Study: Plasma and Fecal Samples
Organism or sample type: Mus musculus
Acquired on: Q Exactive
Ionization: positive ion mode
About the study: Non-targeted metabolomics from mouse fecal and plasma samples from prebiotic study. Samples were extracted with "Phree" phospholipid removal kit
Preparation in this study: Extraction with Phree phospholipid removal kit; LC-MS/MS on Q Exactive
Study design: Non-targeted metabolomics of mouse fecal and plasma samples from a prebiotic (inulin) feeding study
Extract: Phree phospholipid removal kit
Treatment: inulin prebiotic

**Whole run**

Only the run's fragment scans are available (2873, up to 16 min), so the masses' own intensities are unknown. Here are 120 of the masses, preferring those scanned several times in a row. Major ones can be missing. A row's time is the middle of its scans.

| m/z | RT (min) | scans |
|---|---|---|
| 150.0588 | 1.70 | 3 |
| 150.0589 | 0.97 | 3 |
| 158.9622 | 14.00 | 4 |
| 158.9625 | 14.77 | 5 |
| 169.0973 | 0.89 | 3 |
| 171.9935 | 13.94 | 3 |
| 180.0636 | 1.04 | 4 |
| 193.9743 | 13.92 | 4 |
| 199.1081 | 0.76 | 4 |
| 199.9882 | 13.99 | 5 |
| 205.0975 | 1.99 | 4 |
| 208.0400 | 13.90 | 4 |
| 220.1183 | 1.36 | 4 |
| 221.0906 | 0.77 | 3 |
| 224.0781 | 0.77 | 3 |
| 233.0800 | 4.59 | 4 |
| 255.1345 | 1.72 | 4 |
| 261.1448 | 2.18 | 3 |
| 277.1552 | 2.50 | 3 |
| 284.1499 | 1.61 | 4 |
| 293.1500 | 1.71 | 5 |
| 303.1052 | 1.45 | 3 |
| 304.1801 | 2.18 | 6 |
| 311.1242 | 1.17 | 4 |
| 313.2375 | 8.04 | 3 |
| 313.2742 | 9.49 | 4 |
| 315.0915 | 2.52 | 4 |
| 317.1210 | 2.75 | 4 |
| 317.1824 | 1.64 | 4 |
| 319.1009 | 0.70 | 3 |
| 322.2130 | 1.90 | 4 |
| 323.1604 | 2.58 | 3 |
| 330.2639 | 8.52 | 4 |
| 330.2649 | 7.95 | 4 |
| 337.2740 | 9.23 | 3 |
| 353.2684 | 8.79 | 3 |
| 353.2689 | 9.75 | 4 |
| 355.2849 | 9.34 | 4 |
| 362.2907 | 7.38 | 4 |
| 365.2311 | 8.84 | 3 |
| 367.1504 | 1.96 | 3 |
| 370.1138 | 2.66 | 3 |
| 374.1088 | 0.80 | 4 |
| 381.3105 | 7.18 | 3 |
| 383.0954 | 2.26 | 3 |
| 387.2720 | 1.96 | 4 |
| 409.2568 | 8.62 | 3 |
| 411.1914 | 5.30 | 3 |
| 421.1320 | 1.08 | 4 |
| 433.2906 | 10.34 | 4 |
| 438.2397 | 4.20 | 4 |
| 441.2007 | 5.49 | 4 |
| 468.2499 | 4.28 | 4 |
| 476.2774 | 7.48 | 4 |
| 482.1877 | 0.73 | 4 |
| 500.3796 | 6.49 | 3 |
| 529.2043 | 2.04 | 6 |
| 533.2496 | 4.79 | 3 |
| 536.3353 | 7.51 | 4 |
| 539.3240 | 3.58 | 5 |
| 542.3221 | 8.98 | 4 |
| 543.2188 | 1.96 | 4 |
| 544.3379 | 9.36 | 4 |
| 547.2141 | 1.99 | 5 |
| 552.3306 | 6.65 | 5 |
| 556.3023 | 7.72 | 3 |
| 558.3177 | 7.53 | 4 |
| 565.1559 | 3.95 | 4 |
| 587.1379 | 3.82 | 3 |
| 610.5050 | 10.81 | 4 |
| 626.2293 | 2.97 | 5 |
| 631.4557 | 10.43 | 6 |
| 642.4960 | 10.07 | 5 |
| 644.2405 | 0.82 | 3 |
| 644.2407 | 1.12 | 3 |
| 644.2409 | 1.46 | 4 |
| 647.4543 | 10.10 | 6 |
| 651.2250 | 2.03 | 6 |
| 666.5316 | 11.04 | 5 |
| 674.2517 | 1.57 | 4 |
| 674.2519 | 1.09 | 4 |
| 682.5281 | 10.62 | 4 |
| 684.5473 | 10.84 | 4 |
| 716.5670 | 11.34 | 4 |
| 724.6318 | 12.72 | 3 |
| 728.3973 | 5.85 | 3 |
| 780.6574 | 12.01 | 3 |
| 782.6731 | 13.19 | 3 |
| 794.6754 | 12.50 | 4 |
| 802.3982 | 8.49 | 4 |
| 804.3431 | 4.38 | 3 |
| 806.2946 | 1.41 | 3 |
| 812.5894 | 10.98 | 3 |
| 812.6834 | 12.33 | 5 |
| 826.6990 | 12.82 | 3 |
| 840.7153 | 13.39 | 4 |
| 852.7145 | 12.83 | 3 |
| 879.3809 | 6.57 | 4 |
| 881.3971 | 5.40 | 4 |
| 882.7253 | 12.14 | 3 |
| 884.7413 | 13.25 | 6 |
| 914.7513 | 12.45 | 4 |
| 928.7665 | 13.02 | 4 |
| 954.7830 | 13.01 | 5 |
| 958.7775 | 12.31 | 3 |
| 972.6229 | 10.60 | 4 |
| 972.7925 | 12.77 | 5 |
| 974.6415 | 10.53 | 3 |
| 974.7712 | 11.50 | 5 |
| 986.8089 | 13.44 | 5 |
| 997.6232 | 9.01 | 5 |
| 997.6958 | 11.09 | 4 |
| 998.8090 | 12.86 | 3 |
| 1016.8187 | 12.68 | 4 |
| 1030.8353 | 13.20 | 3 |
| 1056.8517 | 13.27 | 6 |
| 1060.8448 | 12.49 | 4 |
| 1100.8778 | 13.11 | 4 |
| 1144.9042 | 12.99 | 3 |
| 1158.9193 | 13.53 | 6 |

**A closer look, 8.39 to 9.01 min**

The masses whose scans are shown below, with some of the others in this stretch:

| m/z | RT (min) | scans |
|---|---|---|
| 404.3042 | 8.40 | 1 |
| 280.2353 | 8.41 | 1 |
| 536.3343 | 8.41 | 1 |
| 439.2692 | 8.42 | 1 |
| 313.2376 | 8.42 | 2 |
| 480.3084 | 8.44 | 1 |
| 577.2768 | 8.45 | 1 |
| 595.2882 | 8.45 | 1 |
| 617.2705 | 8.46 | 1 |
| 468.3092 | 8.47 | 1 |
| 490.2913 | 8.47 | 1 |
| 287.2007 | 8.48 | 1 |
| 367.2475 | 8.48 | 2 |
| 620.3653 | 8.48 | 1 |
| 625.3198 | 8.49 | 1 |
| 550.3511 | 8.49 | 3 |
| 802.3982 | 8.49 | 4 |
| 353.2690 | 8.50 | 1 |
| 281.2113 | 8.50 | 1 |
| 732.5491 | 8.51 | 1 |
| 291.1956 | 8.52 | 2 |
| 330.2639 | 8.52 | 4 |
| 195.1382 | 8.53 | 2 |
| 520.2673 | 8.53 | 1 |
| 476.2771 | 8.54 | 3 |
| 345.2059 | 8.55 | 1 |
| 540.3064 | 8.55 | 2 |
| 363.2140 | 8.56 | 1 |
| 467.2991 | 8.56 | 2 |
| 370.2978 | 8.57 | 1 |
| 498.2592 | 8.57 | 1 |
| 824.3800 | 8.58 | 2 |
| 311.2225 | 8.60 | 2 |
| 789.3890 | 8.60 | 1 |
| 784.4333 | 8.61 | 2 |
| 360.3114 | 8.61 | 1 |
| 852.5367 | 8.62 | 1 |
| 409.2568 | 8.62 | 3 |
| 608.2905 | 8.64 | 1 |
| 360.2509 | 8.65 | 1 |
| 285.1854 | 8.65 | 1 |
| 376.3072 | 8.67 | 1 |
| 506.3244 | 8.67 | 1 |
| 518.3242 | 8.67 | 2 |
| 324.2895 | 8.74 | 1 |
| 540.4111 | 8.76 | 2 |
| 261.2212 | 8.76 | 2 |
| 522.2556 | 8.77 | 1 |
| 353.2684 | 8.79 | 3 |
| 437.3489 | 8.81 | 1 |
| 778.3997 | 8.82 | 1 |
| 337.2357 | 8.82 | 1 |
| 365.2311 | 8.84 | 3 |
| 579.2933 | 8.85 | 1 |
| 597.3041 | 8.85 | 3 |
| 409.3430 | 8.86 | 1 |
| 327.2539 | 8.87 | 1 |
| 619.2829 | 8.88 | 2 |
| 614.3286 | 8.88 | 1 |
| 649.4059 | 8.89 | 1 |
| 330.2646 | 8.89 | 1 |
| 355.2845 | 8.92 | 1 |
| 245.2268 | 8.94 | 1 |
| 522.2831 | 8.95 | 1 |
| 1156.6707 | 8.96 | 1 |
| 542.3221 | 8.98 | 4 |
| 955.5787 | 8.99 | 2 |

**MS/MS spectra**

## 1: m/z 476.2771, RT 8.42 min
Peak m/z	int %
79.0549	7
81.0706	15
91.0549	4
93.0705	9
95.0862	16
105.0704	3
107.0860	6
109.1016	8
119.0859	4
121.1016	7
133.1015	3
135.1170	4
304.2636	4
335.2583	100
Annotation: LPE 18:3, C23H42NO7P, [M+H]+; lysophosphatidylethanolamine by its class-specific fragments.
Peak assignments: 335.2583: C21H35O3+; 304.2636: C20H34NO+; 121.1016: C9H13+; 109.1016: C8H13+; 107.0860: C8H11+; 95.0862: C7H11+; 93.0705: C7H9+; 81.0706: C6H9+; 79.0549: C6H7+

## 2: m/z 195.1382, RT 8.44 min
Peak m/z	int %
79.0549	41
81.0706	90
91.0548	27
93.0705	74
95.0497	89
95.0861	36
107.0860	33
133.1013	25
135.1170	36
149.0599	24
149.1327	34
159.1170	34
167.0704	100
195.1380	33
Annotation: Composition C12H19O2+; not identified further. Estimated probability 1.00.
Peak assignments: 195.1380: precursor; 159.1170: C12H15+ loss of 2 H2O; 149.1327: C11H17+ loss of CH2O2; 135.1170: C10H15+ loss of C2H4O2; 133.1013: C10H13+ loss of C2H6O2; 107.0860: C8H11+ loss of C4H8O2; 95.0861: C7H11+; 95.0497: C6H7O+; 93.0705: C7H9+; 91.0548: C7H7+; 81.0706: C6H9+; 79.0549: C6H7+

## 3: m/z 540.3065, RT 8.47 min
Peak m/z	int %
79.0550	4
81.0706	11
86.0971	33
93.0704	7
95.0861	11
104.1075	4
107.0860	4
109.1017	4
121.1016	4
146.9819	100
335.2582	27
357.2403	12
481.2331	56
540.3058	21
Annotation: A weak lead: LPC 18:3, C26H48NO7P, [M+Na]+. Estimated probability 0.64.
Peak assignments: 540.3058: precursor; 481.2331: C23H39NaO7P+ loss of C3H9N; 146.9819: C2H5NaO4P+; 109.1017: C8H13+; 104.1075: C5H14NO+; 95.0861: C7H11+; 93.0704: C7H9+; 86.0971: C5H12N+; 81.0706: C6H9+; 79.0550: C6H7+

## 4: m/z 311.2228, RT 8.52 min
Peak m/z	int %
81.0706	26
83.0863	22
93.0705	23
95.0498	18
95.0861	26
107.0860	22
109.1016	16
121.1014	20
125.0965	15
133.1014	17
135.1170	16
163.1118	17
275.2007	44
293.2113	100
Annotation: Composition C18H31O4+; not identified further. Estimated probability 1.00.
Peak assignments: 293.2113: C18H29O3+ loss of H2O; 275.2007: C18H27O2+ loss of 2 H2O; 163.1118: C11H15O+; 135.1170: C10H15+; 133.1014: C10H13+; 125.0965: C8H13O+; 121.1014: C9H13+; 109.1016: C8H13+; 107.0860: C8H11+; 95.0861: C7H11+; 95.0498: C6H7O+; 93.0705: C7H9+; 83.0863: C6H11+; 81.0706: C6H9+

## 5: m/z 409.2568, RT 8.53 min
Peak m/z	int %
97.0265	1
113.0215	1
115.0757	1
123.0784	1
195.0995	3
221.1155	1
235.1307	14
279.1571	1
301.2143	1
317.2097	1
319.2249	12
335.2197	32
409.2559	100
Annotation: Tentative composition C21H38NaO6+. Estimated probability 0.65.
Peak assignments: 409.2559: precursor; 335.2197: C18H32NaO4+ loss of C3H6O2; 319.2249: C18H32NaO3+ loss of C3H6O3; 235.1307: C12H20NaO3+; 195.0995: C9H16NaO3+

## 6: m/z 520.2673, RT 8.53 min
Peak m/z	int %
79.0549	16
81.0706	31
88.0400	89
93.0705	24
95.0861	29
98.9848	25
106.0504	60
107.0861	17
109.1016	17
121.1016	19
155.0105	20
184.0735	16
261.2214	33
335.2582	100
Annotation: Probably LPS 18:3, C24H42NO9P, as [M+H]+. Estimated probability 0.75.
Peak assignments: 335.2582: C21H35O3+; 261.2214: C18H29O+; 184.0735: C5H15NO4P+; 155.0105: C3H8O5P+; 121.1016: C9H13+; 109.1016: C8H13+; 107.0861: C8H11+; 106.0504: C3H8NO3+; 98.9848: H4O4P+; 95.0861: C7H11+; 93.0705: C7H9+; 88.0400: C3H6NO2+; 81.0706: C6H9+; 79.0549: C6H7+

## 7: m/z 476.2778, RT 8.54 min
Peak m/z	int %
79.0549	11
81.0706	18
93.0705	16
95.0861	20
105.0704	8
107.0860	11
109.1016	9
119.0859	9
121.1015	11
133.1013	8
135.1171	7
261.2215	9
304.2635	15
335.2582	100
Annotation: Level 3: LPE 18:3 | C23H42NO7P | [M+H]+. Double-bond position and branching are not determined.
Peak assignments: 335.2582: C21H35O3+; 304.2635: C20H34NO+; 261.2215: C18H29O+; 135.1171: C10H15+; 133.1013: C10H13+; 121.1015: C9H13+; 119.0859: C9H11+; 109.1016: C8H13+; 107.0860: C8H11+; 105.0704: C8H9+; 95.0861: C7H11+; 93.0705: C7H9+; 81.0706: C6H9+; 79.0549: C6H7+

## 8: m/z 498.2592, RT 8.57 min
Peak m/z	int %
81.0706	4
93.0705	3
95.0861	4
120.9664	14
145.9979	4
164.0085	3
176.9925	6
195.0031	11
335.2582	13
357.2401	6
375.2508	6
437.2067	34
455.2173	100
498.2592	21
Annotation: Elutes with scan 1, and the two masses fit one molecule, C23H42NO7P, as [M+H]+ there and [M+Na]+ here. A weak lead: LPE 18:3, C23H42NO7P, [M+Na]+. Estimated probability 0.63.
Peak assignments: 498.2592: precursor; 455.2173: C21H37NaO7P+ loss of C2H5N; 437.2067: C21H35NaO6P+ loss of C2H7NO; 375.2508: C21H36NaO4+; 357.2401: C21H34NaO3+; 195.0031: C3H9NaO6P+; 176.9925: C3H7NaO5P+

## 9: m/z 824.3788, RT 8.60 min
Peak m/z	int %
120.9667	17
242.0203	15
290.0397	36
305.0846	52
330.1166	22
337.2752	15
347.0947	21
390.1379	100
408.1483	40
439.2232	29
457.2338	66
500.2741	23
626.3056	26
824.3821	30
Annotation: Losses from the precursor: C12H20O10 to 500.2741. No formula scored well. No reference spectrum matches.

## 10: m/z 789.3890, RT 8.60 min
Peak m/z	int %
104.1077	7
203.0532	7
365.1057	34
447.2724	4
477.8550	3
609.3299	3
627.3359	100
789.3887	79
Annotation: Losses from the precursor: C6H10O5 to 627.3359. By mass alone: 104.1077 C5H14NO+. No formula scored well. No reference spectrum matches.

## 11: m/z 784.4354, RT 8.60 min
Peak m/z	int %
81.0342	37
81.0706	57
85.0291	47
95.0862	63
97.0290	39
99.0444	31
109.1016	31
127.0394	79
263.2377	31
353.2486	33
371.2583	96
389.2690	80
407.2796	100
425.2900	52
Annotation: By mass alone: 127.0394 C6H7O3+, 109.1016 C8H13+, 99.0444 C5H7O2+, 97.0290 C5H5O2+, 95.0862 C7H11+, 85.0291 C4H5O2+, 81.0706 C6H9+, 81.0342 C5H5O+. No formula scored well. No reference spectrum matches.

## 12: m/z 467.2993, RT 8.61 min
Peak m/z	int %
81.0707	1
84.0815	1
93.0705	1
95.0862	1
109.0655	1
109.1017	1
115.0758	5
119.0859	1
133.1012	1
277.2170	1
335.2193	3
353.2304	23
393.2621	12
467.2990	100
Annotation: Likely formula C24H44O7 ([M+Na]+, ion C24H44NaO7+). Estimated probability 0.92.
Peak assignments: 467.2990: precursor; 393.2621: C21H38NaO5+ loss of C3H6O2; 353.2304: C18H34NaO5+; 335.2193: C18H32NaO4+; 277.2170: C18H29O2+; 115.0758: C6H11O2+; 109.1017: C8H13+; 95.0862: C7H11+; 81.0707: C6H9+

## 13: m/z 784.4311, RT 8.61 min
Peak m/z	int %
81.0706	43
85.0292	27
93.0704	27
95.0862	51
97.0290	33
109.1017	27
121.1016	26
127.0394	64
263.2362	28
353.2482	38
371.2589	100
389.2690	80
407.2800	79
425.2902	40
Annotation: By mass alone: 127.0394 C6H7O3+, 121.1016 C9H13+, 109.1017 C8H13+, 97.0290 C5H5O2+, 95.0862 C7H11+, 93.0704 C7H9+, 85.0292 C4H5O2+, 81.0706 C6H9+. No formula scored well. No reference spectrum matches.

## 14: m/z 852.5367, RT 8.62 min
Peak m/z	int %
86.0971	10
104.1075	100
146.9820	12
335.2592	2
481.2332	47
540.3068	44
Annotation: Tentative composition C44H80NNaO11P+. Estimated probability 0.53.
Peak assignments: 540.3068: C26H48NNaO7P+; 481.2332: C23H39NaO7P+; 146.9820: C2H5NaO4P+; 104.1075: C5H14NO+; 86.0971: C5H12N+

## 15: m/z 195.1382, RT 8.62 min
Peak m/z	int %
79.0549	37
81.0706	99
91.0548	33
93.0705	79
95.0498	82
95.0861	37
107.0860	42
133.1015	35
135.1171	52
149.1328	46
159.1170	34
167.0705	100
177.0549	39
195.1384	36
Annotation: Composition C12H19O2+; not identified further. Estimated probability 1.00.
Peak assignments: 195.1384: precursor; 159.1170: C12H15+ loss of 2 H2O; 149.1328: C11H17+ loss of CH2O2; 135.1171: C10H15+ loss of C2H4O2; 133.1015: C10H13+ loss of C2H6O2; 107.0860: C8H11+ loss of C4H8O2; 95.0861: C7H11+; 95.0498: C6H7O+; 93.0705: C7H9+; 91.0548: C7H7+; 81.0706: C6H9+; 79.0549: C6H7+

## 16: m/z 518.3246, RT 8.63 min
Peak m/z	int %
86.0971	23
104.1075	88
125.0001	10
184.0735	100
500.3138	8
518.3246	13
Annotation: Fragments are those of a lysophosphatidylcholine. Mass fits LPC 18:3, C26H48NO7P, as [M+H]+.
Peak assignments: 518.3246: precursor; 500.3138: C26H47NO6P+ loss of H2O; 184.0735: C5H15NO4P+; 125.0001: C2H6O4P+; 104.1075: C5H14NO+; 86.0971: C5H12N+

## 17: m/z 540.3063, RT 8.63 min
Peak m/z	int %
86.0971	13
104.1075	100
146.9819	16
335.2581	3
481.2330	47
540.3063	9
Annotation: Composition C26H48NNaO7P+; not identified further. Estimated probability 0.99. Class: Glycerophospholipids.
Peak assignments: 540.3063: precursor; 481.2330: C23H39NaO7P+ loss of C3H9N; 146.9819: C2H5NaO4P+; 104.1075: C5H14NO+; 86.0971: C5H12N+

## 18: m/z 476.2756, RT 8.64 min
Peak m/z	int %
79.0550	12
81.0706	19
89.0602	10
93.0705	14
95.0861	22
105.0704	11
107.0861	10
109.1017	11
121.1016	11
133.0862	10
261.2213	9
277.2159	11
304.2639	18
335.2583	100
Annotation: [M+H]+ of LPE 18:3, C23H42NO7P (rule-based lipid annotation). Double-bond position and branching are not determined.
Peak assignments: 335.2583: C21H35O3+; 304.2639: C20H34NO+; 277.2159: C18H29O2+; 261.2213: C18H29O+; 133.0862: C6H13O3+; 121.1016: C9H13+; 109.1017: C8H13+; 107.0861: C8H11+; 105.0704: C8H9+; 95.0861: C7H11+; 93.0705: C7H9+; 89.0602: C4H9O2+; 81.0706: C6H9+; 79.0550: C6H7+

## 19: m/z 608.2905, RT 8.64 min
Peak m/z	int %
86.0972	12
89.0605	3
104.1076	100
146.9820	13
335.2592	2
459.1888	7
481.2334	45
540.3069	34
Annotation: By mass alone: 104.1076 C5H14NO+, 86.0972 C5H12N+. Commonly read as 104.1076 (choline), though other structures fit. No formula scored well. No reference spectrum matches.

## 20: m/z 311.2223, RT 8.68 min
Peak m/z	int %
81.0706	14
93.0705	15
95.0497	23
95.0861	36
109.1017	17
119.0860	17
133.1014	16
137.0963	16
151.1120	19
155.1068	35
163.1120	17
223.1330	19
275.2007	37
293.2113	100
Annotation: Composition C18H31O4+; not identified further. Estimated probability 1.00.
Peak assignments: 293.2113: C18H29O3+ loss of H2O; 275.2007: C18H27O2+ loss of 2 H2O; 223.1330: C13H19O3+ loss of C5H12O; 163.1120: C11H15O+; 155.1068: C9H15O2+; 151.1120: C10H15O+; 137.0963: C9H13O+; 133.1014: C10H13+; 119.0860: C9H11+; 109.1017: C8H13+; 95.0861: C7H11+; 95.0497: C6H7O+; 93.0705: C7H9+; 81.0706: C6H9+

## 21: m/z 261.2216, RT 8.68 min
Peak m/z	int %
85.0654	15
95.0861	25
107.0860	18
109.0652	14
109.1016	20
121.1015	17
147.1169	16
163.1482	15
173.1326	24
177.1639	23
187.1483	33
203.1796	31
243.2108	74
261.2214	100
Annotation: Composition C18H29O+; not identified further. Estimated probability 1.00.
Peak assignments: 261.2214: precursor; 243.2108: C18H27+ loss of H2O; 203.1796: C15H23+ loss of C3H6O; 187.1483: C14H19+ loss of C4H10O; 177.1639: C13H21+ loss of C5H8O; 173.1326: C13H17+ loss of C5H12O; 163.1482: C12H19+ loss of C6H10O; 147.1169: C11H15+; 121.1015: C9H13+; 109.1016: C8H13+; 109.0652: C7H9O+; 107.0860: C8H11+; 95.0861: C7H11+; 85.0654: C5H9O+

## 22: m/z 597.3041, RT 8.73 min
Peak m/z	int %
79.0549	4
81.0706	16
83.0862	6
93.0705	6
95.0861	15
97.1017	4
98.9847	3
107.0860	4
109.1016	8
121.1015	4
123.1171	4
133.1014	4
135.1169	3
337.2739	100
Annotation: A weak lead: LPI 18:2, C27H49O12P, [M+H]+. Estimated probability 0.66.
Peak assignments: 337.2739: C21H37O3+; 109.1016: C8H13+; 95.0861: C7H11+; 93.0705: C7H9+; 83.0862: C6H11+; 81.0706: C6H9+

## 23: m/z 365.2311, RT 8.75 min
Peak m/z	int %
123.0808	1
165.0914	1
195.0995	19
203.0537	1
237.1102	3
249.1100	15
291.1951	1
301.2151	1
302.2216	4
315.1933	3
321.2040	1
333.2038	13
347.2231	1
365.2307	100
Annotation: Tentative composition C19H34NaO5+. Estimated probability 0.51.
Peak assignments: 365.2307: precursor; 333.2038: C18H30NaO4+ loss of CH4O; 321.2040: C17H30NaO4+ loss of C2H4O; 301.2151: C18H30NaO2+ loss of CH2O2 + H2O; 249.1100: C12H18NaO4+; 237.1102: C11H18NaO4+; 195.0995: C9H16NaO3+; 165.0914: C10H13O2+; 123.0808: C8H11O+

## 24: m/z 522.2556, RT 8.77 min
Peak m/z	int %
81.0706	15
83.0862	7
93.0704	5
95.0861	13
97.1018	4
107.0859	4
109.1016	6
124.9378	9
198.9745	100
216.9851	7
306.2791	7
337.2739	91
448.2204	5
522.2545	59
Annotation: By mass alone: 109.1016 C8H13+, 95.0861 C7H11+, 93.0704 C7H9+, 83.0862 C6H11+, 81.0706 C6H9+. No formula scored well. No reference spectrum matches.

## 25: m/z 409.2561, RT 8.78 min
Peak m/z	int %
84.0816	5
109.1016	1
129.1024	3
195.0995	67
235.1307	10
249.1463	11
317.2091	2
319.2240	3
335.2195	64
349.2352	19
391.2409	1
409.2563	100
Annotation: Losses from the precursor: C2H4O2 to 349.2352. By mass alone: 84.0816 C5H10N+. Ranked ion formulas (unconfirmed): C21H38NaO6+, score 0.09. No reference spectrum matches.

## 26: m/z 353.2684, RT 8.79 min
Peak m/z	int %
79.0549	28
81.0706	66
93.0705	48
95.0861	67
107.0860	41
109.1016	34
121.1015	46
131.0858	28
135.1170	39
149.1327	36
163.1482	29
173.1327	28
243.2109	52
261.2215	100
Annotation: A weak lead: MG 18:3, C21H36O4, [M+H]+. Estimated probability 0.57.
Peak assignments: 261.2215: C18H29O+ loss of C3H8O3; 243.2109: C18H27+; 173.1327: C13H17+; 163.1482: C12H19+; 149.1327: C11H17+; 135.1170: C10H15+; 131.0858: C10H11+; 121.1015: C9H13+; 109.1016: C8H13+; 107.0860: C8H11+; 95.0861: C7H11+; 93.0705: C7H9+; 81.0706: C6H9+; 79.0549: C6H7+

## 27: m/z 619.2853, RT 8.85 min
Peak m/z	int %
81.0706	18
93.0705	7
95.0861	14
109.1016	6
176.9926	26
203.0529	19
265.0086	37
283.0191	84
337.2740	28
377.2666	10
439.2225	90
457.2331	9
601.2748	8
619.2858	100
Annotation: A weak lead: LPI 18:2, C27H49O12P, [M+Na]+. Estimated probability 0.58.
Peak assignments: 619.2858: precursor; 601.2748: C27H47NaO11P+ loss of H2O; 457.2331: C21H39NaO7P+; 439.2225: C21H37NaO6P+; 377.2666: C21H38NaO4+; 337.2740: C21H37O3+; 283.0191: C6H13NaO9P+; 265.0086: C6H11NaO8P+; 203.0529: C6H12NaO6+; 176.9926: C3H7NaO5P+; 109.1016: C8H13+; 95.0861: C7H11+; 93.0705: C7H9+; 81.0706: C6H9+

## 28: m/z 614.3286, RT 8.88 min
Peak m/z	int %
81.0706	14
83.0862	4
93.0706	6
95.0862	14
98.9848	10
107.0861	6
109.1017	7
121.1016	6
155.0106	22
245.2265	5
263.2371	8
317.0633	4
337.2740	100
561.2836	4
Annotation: Elutes with scan 22, and the two masses fit one molecule, C27H49O12P, as [M+H]+ there and [M+NH4]+ here. A weak lead: LPI 18:2, C27H49O12P, [M+NH4]+. Estimated probability 0.57.
Peak assignments: 561.2836: C27H46O10P+ loss of 2 H2O + NH3; 337.2740: C21H37O3+; 317.0633: C9H18O10P+; 263.2371: C18H31O+; 245.2265: C18H29+; 155.0106: C3H8O5P+; 121.1016: C9H13+; 109.1017: C8H13+; 107.0861: C8H11+; 98.9848: H4O4P+; 95.0862: C7H11+; 93.0706: C7H9+; 83.0862: C6H11+; 81.0706: C6H9+

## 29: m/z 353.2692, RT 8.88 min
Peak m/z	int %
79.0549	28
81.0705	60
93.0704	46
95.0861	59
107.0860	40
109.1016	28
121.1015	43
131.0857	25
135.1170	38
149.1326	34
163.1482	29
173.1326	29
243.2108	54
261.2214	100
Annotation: A weak lead: MG 18:3, C21H36O4, [M+H]+. Estimated probability 0.57.
Peak assignments: 261.2214: C18H29O+ loss of C3H8O3; 243.2108: C18H27+; 173.1326: C13H17+; 163.1482: C12H19+; 149.1326: C11H17+; 135.1170: C10H15+; 131.0857: C10H11+; 121.1015: C9H13+; 109.1016: C8H13+; 107.0860: C8H11+; 95.0861: C7H11+; 93.0704: C7H9+; 81.0705: C6H9+; 79.0549: C6H7+

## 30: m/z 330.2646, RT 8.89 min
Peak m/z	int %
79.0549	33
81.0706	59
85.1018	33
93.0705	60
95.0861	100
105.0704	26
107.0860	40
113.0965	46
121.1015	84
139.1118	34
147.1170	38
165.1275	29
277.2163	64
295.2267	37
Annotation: [M+NH4]+ of C18H32O4; a weak lead is CCCCCC1OC1CC1OC1CCCCCCCC(=O)O or something close to it. Estimated probability 0.52.
Peak assignments: 295.2267: C18H31O3+ loss of H2O + NH3; 277.2163: C18H29O2+ loss of 2 H2O + NH3; 165.1275: C11H17O+; 147.1170: C11H15+; 139.1118: C9H15O+; 121.1015: C9H13+; 113.0965: C7H13O+; 107.0860: C8H11+; 105.0704: C8H9+; 95.0861: C7H11+; 93.0705: C7H9+; 85.1018: C6H13+; 81.0706: C6H9+; 79.0549: C6H7+
Possible structures for C18H32O4 [M+NH4]+ (probability): CCCCCC1OC1CC1OC1CCCCCCCC(=O)O 0.41; not listed 0.59

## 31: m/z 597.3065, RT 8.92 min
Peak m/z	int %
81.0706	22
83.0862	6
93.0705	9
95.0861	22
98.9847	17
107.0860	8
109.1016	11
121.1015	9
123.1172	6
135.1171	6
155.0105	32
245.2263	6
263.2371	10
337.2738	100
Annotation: A weak lead: LPI 18:2, C27H49O12P, [M+H]+. Estimated probability 0.58.
Peak assignments: 337.2738: C21H37O3+; 263.2371: C18H31O+; 245.2263: C18H29+; 155.0105: C3H8O5P+; 135.1171: C10H15+; 123.1172: C9H15+; 121.1015: C9H13+; 109.1016: C8H13+; 107.0860: C8H11+; 98.9847: H4O4P+; 95.0861: C7H11+; 93.0705: C7H9+; 83.0862: C6H11+; 81.0706: C6H9+

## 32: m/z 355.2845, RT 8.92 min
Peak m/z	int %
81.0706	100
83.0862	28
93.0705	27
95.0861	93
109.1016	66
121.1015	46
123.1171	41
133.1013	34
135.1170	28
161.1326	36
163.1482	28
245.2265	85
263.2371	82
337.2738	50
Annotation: Likely formula C21H38O4 ([M+H]+, ion C21H39O4+). Estimated probability 0.96.
Peak assignments: 337.2738: C21H37O3+ loss of H2O; 263.2371: C18H31O+ loss of C3H8O3; 245.2265: C18H29+; 163.1482: C12H19+; 161.1326: C12H17+; 135.1170: C10H15+; 133.1013: C10H13+; 123.1171: C9H15+; 121.1015: C9H13+; 109.1016: C8H13+; 95.0861: C7H11+; 93.0705: C7H9+; 83.0862: C6H11+; 81.0706: C6H9+

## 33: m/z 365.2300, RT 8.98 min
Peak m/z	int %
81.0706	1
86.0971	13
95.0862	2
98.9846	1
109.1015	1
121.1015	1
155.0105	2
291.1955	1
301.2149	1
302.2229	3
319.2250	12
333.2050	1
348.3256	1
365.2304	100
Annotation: Losses from the precursor: CH2O2 to 319.2250. By mass alone: 121.1015 C9H13+, 109.1015 C8H13+, 95.0862 C7H11+, 86.0971 C5H12N+, 81.0706 C6H9+. Commonly read as 86.0971 (leucine or isoleucine immonium), though other structures fit. No formula scored well. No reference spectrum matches.

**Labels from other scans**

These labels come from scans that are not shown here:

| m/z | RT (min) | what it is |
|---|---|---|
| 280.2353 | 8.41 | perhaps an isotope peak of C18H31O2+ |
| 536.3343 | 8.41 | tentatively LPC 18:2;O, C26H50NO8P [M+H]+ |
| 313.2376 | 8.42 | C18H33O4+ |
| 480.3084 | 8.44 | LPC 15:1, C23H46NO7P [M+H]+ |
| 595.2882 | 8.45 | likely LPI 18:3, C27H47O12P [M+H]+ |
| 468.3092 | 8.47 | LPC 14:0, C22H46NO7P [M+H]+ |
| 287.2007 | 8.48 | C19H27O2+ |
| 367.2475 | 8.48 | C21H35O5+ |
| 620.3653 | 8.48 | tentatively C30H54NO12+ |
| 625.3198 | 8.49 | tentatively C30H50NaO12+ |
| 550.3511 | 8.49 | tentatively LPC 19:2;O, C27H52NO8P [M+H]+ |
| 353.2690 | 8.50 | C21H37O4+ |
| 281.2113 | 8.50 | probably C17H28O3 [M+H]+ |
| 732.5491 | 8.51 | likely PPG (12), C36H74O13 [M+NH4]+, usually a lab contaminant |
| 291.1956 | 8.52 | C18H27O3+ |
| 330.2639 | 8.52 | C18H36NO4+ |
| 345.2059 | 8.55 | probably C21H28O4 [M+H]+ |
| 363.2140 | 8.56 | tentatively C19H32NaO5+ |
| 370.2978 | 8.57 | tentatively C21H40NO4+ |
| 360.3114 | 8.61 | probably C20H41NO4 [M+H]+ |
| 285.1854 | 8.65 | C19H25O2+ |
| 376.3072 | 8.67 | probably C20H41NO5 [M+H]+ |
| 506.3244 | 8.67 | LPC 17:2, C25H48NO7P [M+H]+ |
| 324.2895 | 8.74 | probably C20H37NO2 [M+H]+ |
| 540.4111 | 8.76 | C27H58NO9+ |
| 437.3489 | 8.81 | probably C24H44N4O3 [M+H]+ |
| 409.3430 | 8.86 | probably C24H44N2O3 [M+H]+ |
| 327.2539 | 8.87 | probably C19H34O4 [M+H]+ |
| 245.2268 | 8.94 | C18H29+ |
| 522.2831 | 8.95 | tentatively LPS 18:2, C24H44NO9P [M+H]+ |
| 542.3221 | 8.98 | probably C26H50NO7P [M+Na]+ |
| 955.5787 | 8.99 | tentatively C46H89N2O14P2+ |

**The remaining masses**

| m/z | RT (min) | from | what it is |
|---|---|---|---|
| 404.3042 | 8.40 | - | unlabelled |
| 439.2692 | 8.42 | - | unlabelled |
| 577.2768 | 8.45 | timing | probably [M+H-H2O]+ of the molecule that gives 595.2882 (likely LPI 18:3) |
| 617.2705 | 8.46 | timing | probably [M+Na]+ of the molecule that gives 595.2882 (likely LPI 18:3) |
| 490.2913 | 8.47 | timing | probably [M+Na]+ of the molecule that gives 468.3092 (LPC 14:0) |
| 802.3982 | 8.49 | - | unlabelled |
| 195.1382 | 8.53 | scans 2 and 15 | C12H19O2+ |
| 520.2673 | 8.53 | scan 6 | likely LPS 18:3, C24H42NO9P [M+H]+ |
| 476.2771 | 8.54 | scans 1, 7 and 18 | LPE 18:3, C23H42NO7P [M+H]+ |
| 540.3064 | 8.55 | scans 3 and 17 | tentatively LPC 18:3, C26H48NO7P [M+Na]+ |
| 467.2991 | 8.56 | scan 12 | probably C24H44O7 [M+Na]+ |
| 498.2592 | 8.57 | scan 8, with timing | probably [M+Na]+ of the molecule that gives 476.2771 (LPE 18:3) |
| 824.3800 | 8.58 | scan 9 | unlabelled |
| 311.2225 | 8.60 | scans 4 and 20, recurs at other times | C18H31O4+ (perhaps background, or a peak's tail) |
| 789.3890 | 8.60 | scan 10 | unlabelled |
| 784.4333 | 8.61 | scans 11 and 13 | unlabelled |
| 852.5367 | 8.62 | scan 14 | tentatively C44H80NNaO11P+ |
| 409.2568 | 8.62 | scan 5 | tentatively C21H38NaO6+ |
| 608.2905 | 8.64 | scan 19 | unlabelled |
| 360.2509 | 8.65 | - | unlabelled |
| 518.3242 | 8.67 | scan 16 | LPC 18:3, C26H48NO7P [M+H]+ |
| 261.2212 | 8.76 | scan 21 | C18H29O+ |
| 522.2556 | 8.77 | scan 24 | unlabelled |
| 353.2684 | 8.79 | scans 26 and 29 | tentatively MG 18:3, C21H36O4 [M+H]+ |
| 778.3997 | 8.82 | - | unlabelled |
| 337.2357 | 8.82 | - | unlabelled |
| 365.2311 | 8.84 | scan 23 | tentatively C19H34NaO5+ |
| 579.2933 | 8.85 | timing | probably [M+H-H2O]+ of the molecule that gives 597.3041 (tentatively LPI 18:2) |
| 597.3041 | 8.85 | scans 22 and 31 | tentatively LPI 18:2, C27H49O12P [M+H]+ |
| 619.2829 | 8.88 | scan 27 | tentatively LPI 18:2, C27H49O12P [M+Na]+ |
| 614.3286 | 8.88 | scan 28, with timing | probably [M+NH4]+ of the molecule that gives 597.3041 (tentatively LPI 18:2) |
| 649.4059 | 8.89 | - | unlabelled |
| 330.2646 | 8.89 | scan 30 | tentatively CCCCCC1OC1CC1OC1CCCCCCCC(=O)O or an isomer, C18H32O4 [M+NH4]+ |
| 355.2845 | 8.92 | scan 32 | probably C21H38O4 [M+H]+ |
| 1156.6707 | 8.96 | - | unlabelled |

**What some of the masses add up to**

- At 8.45 min, 3 masses probably come from one molecule, likely LPI 18:3 (C27H47O12P): 595.2882 [M+H]+, 617.2705 [M+Na]+ and 577.2768 [M+H-H2O]+.
- At 8.47 min, 2 masses probably come from one molecule, LPC 14:0 (C22H46NO7P): 468.3092 [M+H]+ and 490.2913 [M+Na]+.
- At 8.54 min, 2 masses probably come from one molecule, LPE 18:3 (C23H42NO7P): 476.2771 [M+H]+ and 498.2592 [M+Na]+.
- At 8.85 min, 3 masses probably come from one molecule, tentatively LPI 18:2 (C27H49O12P): 597.3041 [M+H]+, 614.3286 [M+NH4]+ and 579.2933 [M+H-H2O]+.